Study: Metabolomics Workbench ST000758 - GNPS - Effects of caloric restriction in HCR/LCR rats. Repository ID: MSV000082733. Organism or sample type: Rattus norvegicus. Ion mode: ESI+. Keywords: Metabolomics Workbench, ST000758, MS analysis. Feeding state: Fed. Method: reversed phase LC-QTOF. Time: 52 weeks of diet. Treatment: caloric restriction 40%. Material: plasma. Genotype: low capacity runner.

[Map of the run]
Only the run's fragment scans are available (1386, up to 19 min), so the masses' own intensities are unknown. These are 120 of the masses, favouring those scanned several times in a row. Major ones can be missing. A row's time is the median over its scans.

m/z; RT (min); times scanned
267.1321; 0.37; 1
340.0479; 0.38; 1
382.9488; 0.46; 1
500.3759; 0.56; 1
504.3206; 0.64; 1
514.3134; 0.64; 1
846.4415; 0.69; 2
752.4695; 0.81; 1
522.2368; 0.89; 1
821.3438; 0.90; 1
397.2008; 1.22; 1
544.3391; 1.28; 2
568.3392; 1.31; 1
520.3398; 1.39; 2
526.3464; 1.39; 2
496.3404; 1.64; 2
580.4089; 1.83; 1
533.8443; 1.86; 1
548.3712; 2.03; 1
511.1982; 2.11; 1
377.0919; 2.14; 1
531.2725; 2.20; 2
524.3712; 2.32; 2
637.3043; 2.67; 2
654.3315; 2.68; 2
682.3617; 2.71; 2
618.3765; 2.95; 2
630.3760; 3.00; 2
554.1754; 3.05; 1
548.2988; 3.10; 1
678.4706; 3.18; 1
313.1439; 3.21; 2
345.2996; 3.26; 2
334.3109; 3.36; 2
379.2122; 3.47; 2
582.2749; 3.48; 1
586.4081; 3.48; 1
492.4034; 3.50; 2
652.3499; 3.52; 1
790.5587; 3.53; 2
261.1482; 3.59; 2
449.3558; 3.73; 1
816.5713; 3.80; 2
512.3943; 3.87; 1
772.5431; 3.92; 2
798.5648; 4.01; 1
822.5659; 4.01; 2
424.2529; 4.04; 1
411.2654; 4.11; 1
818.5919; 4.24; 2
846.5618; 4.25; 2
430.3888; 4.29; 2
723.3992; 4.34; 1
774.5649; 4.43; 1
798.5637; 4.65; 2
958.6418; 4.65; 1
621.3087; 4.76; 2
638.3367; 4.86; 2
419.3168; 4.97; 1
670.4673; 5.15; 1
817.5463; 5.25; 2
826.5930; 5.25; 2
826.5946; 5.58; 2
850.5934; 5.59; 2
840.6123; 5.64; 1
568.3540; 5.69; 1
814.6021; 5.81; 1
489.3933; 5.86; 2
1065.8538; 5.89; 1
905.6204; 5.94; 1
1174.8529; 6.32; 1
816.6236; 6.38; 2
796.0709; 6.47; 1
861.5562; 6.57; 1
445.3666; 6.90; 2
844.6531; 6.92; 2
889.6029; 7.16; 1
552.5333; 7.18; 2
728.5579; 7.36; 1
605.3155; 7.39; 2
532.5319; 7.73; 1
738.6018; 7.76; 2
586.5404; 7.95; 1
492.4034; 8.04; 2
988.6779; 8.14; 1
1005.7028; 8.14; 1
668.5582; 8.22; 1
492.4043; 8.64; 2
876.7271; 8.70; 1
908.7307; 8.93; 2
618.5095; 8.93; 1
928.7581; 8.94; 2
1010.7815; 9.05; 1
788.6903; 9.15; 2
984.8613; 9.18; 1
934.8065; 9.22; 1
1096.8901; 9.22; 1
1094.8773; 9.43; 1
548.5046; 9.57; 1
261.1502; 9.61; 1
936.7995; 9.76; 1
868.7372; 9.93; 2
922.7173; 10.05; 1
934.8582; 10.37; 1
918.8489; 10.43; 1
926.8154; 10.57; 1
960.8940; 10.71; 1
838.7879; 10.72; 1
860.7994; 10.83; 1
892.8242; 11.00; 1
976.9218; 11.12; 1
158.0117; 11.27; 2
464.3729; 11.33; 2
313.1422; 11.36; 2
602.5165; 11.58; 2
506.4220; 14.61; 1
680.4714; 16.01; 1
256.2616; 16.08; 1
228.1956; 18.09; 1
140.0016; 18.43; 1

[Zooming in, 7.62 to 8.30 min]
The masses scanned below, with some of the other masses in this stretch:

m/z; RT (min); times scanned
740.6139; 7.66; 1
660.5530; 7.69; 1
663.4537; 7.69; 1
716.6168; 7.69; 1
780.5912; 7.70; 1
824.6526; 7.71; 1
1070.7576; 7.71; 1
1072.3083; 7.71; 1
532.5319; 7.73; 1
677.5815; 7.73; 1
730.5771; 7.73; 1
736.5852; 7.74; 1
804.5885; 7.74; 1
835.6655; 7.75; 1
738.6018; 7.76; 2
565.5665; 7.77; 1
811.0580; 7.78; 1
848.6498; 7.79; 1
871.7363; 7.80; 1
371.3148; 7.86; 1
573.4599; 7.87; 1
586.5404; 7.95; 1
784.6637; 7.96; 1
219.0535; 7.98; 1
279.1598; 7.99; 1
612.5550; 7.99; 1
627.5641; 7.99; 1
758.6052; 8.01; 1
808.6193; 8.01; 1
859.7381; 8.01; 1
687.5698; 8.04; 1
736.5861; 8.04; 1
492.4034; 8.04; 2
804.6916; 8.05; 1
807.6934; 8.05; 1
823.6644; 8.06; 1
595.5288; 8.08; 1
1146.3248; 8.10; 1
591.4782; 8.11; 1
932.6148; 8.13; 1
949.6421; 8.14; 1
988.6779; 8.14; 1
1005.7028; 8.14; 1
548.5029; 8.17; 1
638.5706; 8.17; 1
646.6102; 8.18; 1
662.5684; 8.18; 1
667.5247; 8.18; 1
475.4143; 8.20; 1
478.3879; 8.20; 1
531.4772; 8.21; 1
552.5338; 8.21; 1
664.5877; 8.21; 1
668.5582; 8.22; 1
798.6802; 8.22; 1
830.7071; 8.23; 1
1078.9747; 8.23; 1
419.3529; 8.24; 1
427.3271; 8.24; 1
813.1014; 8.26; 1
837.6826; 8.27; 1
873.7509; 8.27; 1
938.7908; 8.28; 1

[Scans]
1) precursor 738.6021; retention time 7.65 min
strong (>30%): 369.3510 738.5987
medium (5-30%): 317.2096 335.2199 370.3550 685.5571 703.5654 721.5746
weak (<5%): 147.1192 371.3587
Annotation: [M+NH4]+ of C47H76O5; a weak lead is CCCCCC(O)C=CC1C(O)CC(=O)C1CC=CCCCC(=O)OC1CCC2(C)C(=CCC3C2CCC2(C)C(C(C)CCCC(C)C)CCC32)C1 or something close to it. Class: Steroids and steroid derivatives.
Fragment ions:
369.3510 C27H45+
685.5571 C47H73O3+
703.5654 C47H75O4+
721.5746 C47H77O5+
738.5987 precursor
Ranked candidates for C47H76O5 [M+NH4]+:
CCCCCC(O)C=CC1C(O)CC(=O)C1CC=CCCCC(=O)OC1CCC2(C)C(=CCC3C2CCC2(C)C(C(C)CCCC(C)C)CCC32)C1 (30%)
none of these (70%)

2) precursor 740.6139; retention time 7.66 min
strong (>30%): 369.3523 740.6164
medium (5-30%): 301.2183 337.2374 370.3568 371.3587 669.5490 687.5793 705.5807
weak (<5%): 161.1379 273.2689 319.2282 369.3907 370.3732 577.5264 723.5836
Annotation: Ion C47H82NO5+, likely [M+NH4]+ of C47H78O5; structure open.
Fragment ions:
301.2183 C20H29O2+
337.2374 C20H33O4+
369.3523 C27H45+
669.5490 C43H73O5+
705.5807 C47H77O4+
740.6164 precursor

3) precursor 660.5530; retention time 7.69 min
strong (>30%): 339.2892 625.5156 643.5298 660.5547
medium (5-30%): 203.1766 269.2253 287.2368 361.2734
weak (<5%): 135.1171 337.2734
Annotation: Ion C41H74NO5+, likely [M+NH4]+ of C41H70O5; structure open. Class: Glycerolipids.
Fragment ions:
287.2368 C20H31O+
337.2734 C21H37O3+
339.2892 C21H39O3+
361.2734 C23H37O3+
643.5298 C41H71O5+
660.5547 precursor

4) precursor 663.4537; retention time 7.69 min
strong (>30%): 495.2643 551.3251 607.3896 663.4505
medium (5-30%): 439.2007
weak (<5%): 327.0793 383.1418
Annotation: C42H63O4P, seen as [M+H]+. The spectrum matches Tris(2,4-di-tert-butylphenyl)phosphate, CC(C)(C)c1ccc(OP(=O)(Oc2ccc(C(C)(C)C)cc2C(C)(C)C)Oc2ccc(C(C)(C)C)cc2C(C)(C)C)c(C(C)(C)C)c1 (MSI level 2). Class: Organic acids and derivatives / Organic phosphoric acids and derivatives.
Fragment ions:
383.1418 C22H24O4P+
495.2643 C30H40O4P+
607.3896 C38H56O4P+
663.4505 precursor

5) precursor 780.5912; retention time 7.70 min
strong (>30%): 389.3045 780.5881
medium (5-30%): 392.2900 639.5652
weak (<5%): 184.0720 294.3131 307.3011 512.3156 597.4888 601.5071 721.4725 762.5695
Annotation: The ion is C45H83NO7P+.
Fragment ions:
307.3011 C21H39O+
389.3045 C25H41O3+
512.3156 C27H47NO6P+
780.5881 precursor

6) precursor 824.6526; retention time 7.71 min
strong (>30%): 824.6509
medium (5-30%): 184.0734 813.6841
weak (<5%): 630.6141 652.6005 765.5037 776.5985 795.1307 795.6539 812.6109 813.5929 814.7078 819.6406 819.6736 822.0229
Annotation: Level 3: PC O-40:4 | C48H90NO7P | [M+H]+. Sum composition; the individual chains are not resolved.
Fragment ions:
184.0734 C5H15NO4P+
776.5985 C46H83NO6P+
824.6509 precursor

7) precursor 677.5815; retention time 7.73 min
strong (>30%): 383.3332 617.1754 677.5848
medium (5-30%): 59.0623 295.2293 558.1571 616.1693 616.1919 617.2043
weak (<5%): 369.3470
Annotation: Best ion formula, uncertain: C41H77N2O5+. Another ion of the same compound would help confirm this. Some main peaks are unassigned, so the spectrum may be mixed.

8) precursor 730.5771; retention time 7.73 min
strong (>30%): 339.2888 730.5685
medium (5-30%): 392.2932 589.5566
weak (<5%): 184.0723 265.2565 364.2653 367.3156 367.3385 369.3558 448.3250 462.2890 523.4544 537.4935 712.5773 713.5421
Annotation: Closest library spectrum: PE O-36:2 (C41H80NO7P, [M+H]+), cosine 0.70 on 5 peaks; too weak to name it. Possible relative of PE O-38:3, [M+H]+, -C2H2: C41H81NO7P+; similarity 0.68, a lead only.

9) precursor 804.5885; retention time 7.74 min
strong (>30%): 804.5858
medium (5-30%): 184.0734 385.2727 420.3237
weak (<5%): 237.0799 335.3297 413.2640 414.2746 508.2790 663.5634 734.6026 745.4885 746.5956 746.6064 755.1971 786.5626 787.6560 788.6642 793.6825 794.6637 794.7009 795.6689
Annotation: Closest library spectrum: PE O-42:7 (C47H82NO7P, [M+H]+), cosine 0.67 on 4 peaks; too weak to name it. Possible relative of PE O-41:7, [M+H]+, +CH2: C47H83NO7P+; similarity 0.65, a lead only.

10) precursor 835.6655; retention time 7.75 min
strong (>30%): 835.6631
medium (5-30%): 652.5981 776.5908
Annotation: Probably SM 42:2;O2, C47H93N2O6P, as [M+Na]+.
Fragment ions:
776.5908 C44H84NNaO6P+
835.6631 precursor

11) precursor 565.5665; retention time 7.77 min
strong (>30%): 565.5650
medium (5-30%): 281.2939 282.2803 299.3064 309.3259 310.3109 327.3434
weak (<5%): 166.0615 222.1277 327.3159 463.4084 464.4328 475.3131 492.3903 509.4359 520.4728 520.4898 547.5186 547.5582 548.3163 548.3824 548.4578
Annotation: Best ion formula, uncertain: C36H73N2O2+. This scan alone may not settle the call.
Fragment ions:
282.2803 C18H36NO+
299.3064 C18H39N2O+
309.3259 C20H41N2+
310.3109 C20H40NO+
547.5582 C36H71N2O+
565.5650 precursor
Ranked candidates for C36H72N2O2 [M+H]+:
N-[2-(hexadecanoylamino)ethyl]octadecanamide, CCCCCCCCCCCCCCCCCC(=O)NCCNC(=O)CCCCCCCCCCCCCCC (25%)
N-[4-(hexadecanoylamino)butyl]hexadecanamide, CCCCCCCCCCCCCCCC(=O)NCCCCNC(=O)CCCCCCCCCCCCCCC (9%)
none of these (66%)

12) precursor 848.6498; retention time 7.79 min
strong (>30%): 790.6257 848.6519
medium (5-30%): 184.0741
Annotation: Ion C50H91NO7P+, likely [M+H]+ of C50H90NO7P; structure open.
Fragment ions:
184.0741 C5H15NO4P+
790.6257 C48H87O6P+•
848.6519 precursor

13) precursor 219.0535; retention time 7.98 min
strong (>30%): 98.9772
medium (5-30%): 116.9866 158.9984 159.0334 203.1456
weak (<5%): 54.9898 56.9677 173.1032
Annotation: Reads as metal adduct ion.

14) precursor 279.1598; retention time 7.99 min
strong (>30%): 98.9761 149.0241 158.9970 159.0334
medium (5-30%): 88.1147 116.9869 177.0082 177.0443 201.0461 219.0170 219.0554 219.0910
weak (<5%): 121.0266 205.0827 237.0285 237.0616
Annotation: Reads as calcium adduct ion (CaC10H27N2O4+).

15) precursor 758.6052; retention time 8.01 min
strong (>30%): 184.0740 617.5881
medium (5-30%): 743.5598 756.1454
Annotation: Best ion formula, uncertain: C43H85NO7P+. Class: Glycerophospholipids.
Fragment ions:
184.0740 C5H15NO4P+
617.5881 C41H77O3+

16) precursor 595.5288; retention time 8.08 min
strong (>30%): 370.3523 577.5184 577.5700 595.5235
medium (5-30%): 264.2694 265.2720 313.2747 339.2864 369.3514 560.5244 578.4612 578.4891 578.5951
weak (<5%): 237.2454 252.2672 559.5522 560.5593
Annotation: Best ion formula, uncertain: C37H71O5+.

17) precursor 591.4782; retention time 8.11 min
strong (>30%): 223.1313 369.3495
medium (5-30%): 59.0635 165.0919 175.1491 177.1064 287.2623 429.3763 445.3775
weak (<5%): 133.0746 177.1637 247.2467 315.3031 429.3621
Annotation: The ion is C40H63O3+. This scan alone may not settle the call.

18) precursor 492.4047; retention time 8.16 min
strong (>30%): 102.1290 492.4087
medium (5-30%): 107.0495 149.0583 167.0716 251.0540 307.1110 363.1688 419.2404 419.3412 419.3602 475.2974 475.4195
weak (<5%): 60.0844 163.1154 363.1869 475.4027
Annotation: Small ions: 102.1290 C6H16N+. Ranked ion formulas (unconfirmed): C30H54NO4+, score 0.21.

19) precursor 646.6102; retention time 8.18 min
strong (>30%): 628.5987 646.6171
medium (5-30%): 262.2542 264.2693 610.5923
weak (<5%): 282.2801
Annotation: The ion is C42H80NO3+.

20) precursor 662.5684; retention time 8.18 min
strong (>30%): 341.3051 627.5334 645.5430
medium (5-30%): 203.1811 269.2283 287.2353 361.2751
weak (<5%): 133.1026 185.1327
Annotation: Level 3: DG 18:0_20:4 | C41H72O5 | [M+NH4]+.
Fragment ions:
133.1026 C10H13+
203.1811 C15H23+
269.2283 C20H29+
341.3051 C21H41O3+
361.2751 C23H37O3+
627.5334 C41H71O4+
645.5430 C41H73O5+

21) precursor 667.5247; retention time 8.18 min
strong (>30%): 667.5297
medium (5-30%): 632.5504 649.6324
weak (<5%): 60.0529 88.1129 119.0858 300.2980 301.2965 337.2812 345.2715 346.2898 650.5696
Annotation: Comes out with scan 20, and the two masses fit one molecule, C41H72O5, as [M+NH4]+ there and [M+Na]+ here. That would make the ion C41H72NaO5+.

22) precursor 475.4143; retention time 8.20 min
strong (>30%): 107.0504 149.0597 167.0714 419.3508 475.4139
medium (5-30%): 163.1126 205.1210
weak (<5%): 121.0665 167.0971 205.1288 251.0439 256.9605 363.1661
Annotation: [M+H]+ of C31H54O3; a weak lead is octadecyl 3-(3-tert-butyl-4-hydroxyphenyl)propanoate, CCCCCCCCCCCCCCCCCCOC(=O)CCc1ccc(O)c(C(C)(C)C)c1 or something close to it. Class: Fatty Acyls.
Fragment ions:
107.0504 C7H7O+
149.0597 C9H9O2+
163.1126 C11H15O+
167.0714 C9H11O3+
419.3508 C27H47O3+
475.4139 precursor

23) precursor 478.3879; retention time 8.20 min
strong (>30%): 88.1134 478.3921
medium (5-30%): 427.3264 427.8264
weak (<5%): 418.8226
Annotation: Best ion formula, uncertain: C29H52NO4+. This scan alone may not settle the call.
Fragment ions:
88.1134 C5H14N+
478.3921 precursor

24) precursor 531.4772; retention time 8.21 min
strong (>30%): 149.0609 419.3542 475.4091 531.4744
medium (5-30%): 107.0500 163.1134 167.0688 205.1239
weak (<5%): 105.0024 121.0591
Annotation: Best ion formula, uncertain: C35H63O3+. Class: Fatty Acyls.
Fragment ions:
107.0500 C7H7O+
149.0609 C9H9O2+
205.1239 C13H17O2+
419.3542 C27H47O3+
531.4744 precursor

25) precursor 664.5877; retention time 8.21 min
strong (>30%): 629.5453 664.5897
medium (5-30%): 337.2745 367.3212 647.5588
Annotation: The ion is C41H78NO5+. This scan alone may not settle the call.

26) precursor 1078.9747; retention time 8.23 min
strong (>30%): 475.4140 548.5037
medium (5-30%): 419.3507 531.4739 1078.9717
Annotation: Best ion formula, uncertain: C70H128NO6+. Another ion of the same compound would help confirm this. Some main peaks are unassigned, so the spectrum may be mixed.

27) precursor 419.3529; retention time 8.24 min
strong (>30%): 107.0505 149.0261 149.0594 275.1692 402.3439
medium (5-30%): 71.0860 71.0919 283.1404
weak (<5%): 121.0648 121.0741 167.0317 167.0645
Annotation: Small ions: 107.0505 C7H7O+, 71.0860 C5H11+.

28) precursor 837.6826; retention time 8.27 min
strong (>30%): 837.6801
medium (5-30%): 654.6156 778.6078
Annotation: Probably SM 42:1;O2, C47H95N2O6P, as [M+Na]+.
Fragment ions:
778.6078 C44H86NNaO6P+
837.6801 precursor

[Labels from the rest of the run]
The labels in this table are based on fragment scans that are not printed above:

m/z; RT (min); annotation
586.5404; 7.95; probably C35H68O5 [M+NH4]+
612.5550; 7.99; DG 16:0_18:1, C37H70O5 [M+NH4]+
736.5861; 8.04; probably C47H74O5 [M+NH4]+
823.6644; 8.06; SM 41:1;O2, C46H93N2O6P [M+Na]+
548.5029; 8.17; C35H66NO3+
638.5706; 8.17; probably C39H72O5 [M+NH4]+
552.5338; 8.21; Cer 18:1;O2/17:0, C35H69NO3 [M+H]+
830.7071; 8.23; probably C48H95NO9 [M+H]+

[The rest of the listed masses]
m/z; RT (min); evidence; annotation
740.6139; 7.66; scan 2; probably C47H78O5 [M+NH4]+
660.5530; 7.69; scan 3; probably C41H70O5 [M+NH4]+
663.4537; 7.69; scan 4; putatively Tris(2,4-di-tert-butylphenyl)phosphate, C42H63O4P [M+H]+, usually a lab contaminant
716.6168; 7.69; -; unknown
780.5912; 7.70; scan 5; C45H83NO7P+
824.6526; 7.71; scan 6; PC O-40:4, C48H90NO7P [M+H]+
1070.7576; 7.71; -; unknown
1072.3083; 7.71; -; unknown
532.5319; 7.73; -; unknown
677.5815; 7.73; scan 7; tentatively C41H77N2O5+ (the spectrum may be mixed)
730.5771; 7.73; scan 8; unknown
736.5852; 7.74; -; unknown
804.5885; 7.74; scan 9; unknown
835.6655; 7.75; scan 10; likely SM 42:2;O2, C47H93N2O6P [M+Na]+
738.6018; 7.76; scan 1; tentatively CCCCCC(O)C=CC1C(O)CC(=O)C1CC=CCCCC(=O)OC1CCC2(C)C(=CCC3C2CCC2(C)C(C(C)CCCC(C)C)CCC32)C1 or an isomer, C47H76O5 [M+NH4]+
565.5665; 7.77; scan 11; tentatively C36H73N2O2+
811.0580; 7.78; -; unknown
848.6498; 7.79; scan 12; probably C50H90NO7P [M+H]+
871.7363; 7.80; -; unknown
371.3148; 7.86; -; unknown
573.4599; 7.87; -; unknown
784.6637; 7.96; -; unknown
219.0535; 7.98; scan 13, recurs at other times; probably a metal adduct ion (perhaps background, or a peak's tail)
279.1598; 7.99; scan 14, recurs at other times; probably a calcium adduct ion (perhaps background, or a peak's tail)
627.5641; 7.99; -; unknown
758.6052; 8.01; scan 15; tentatively C43H85NO7P+
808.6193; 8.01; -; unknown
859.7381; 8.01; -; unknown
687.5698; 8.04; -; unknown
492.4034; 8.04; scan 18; unknown
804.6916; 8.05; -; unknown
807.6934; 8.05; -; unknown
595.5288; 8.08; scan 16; tentatively C37H71O5+
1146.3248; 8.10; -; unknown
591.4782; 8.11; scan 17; probably C40H63O3+
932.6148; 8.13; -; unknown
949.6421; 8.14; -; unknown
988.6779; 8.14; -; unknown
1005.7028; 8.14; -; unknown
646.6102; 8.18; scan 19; probably C42H80NO3+
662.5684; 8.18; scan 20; DG 18:0_20:4, C41H72O5 [M+NH4]+
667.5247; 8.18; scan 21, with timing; probably [M+Na]+ of the molecule that gives 662.5684 (DG 18:0_20:4)
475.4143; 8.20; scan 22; tentatively octadecyl 3-(3-tert-butyl-4-hydroxyphenyl)propanoate or an isomer, C31H54O3 [M+H]+, usually a lab contaminant
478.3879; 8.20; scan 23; tentatively C29H52NO4+
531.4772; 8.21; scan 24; tentatively C35H63O3+
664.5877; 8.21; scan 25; probably C41H78NO5+
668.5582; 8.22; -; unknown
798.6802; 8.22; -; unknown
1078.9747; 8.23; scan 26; tentatively C70H128NO6+ (the spectrum may be mixed)
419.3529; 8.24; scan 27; unknown
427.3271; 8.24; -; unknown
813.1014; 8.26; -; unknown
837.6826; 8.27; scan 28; likely SM 42:1;O2, C47H95N2O6P [M+Na]+
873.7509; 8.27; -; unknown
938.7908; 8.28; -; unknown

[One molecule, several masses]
- At 8.18 min, 2 masses probably come from one molecule, DG 18:0_20:4 (C41H72O5): 662.5684 [M+NH4]+ and 667.5247 [M+Na]+.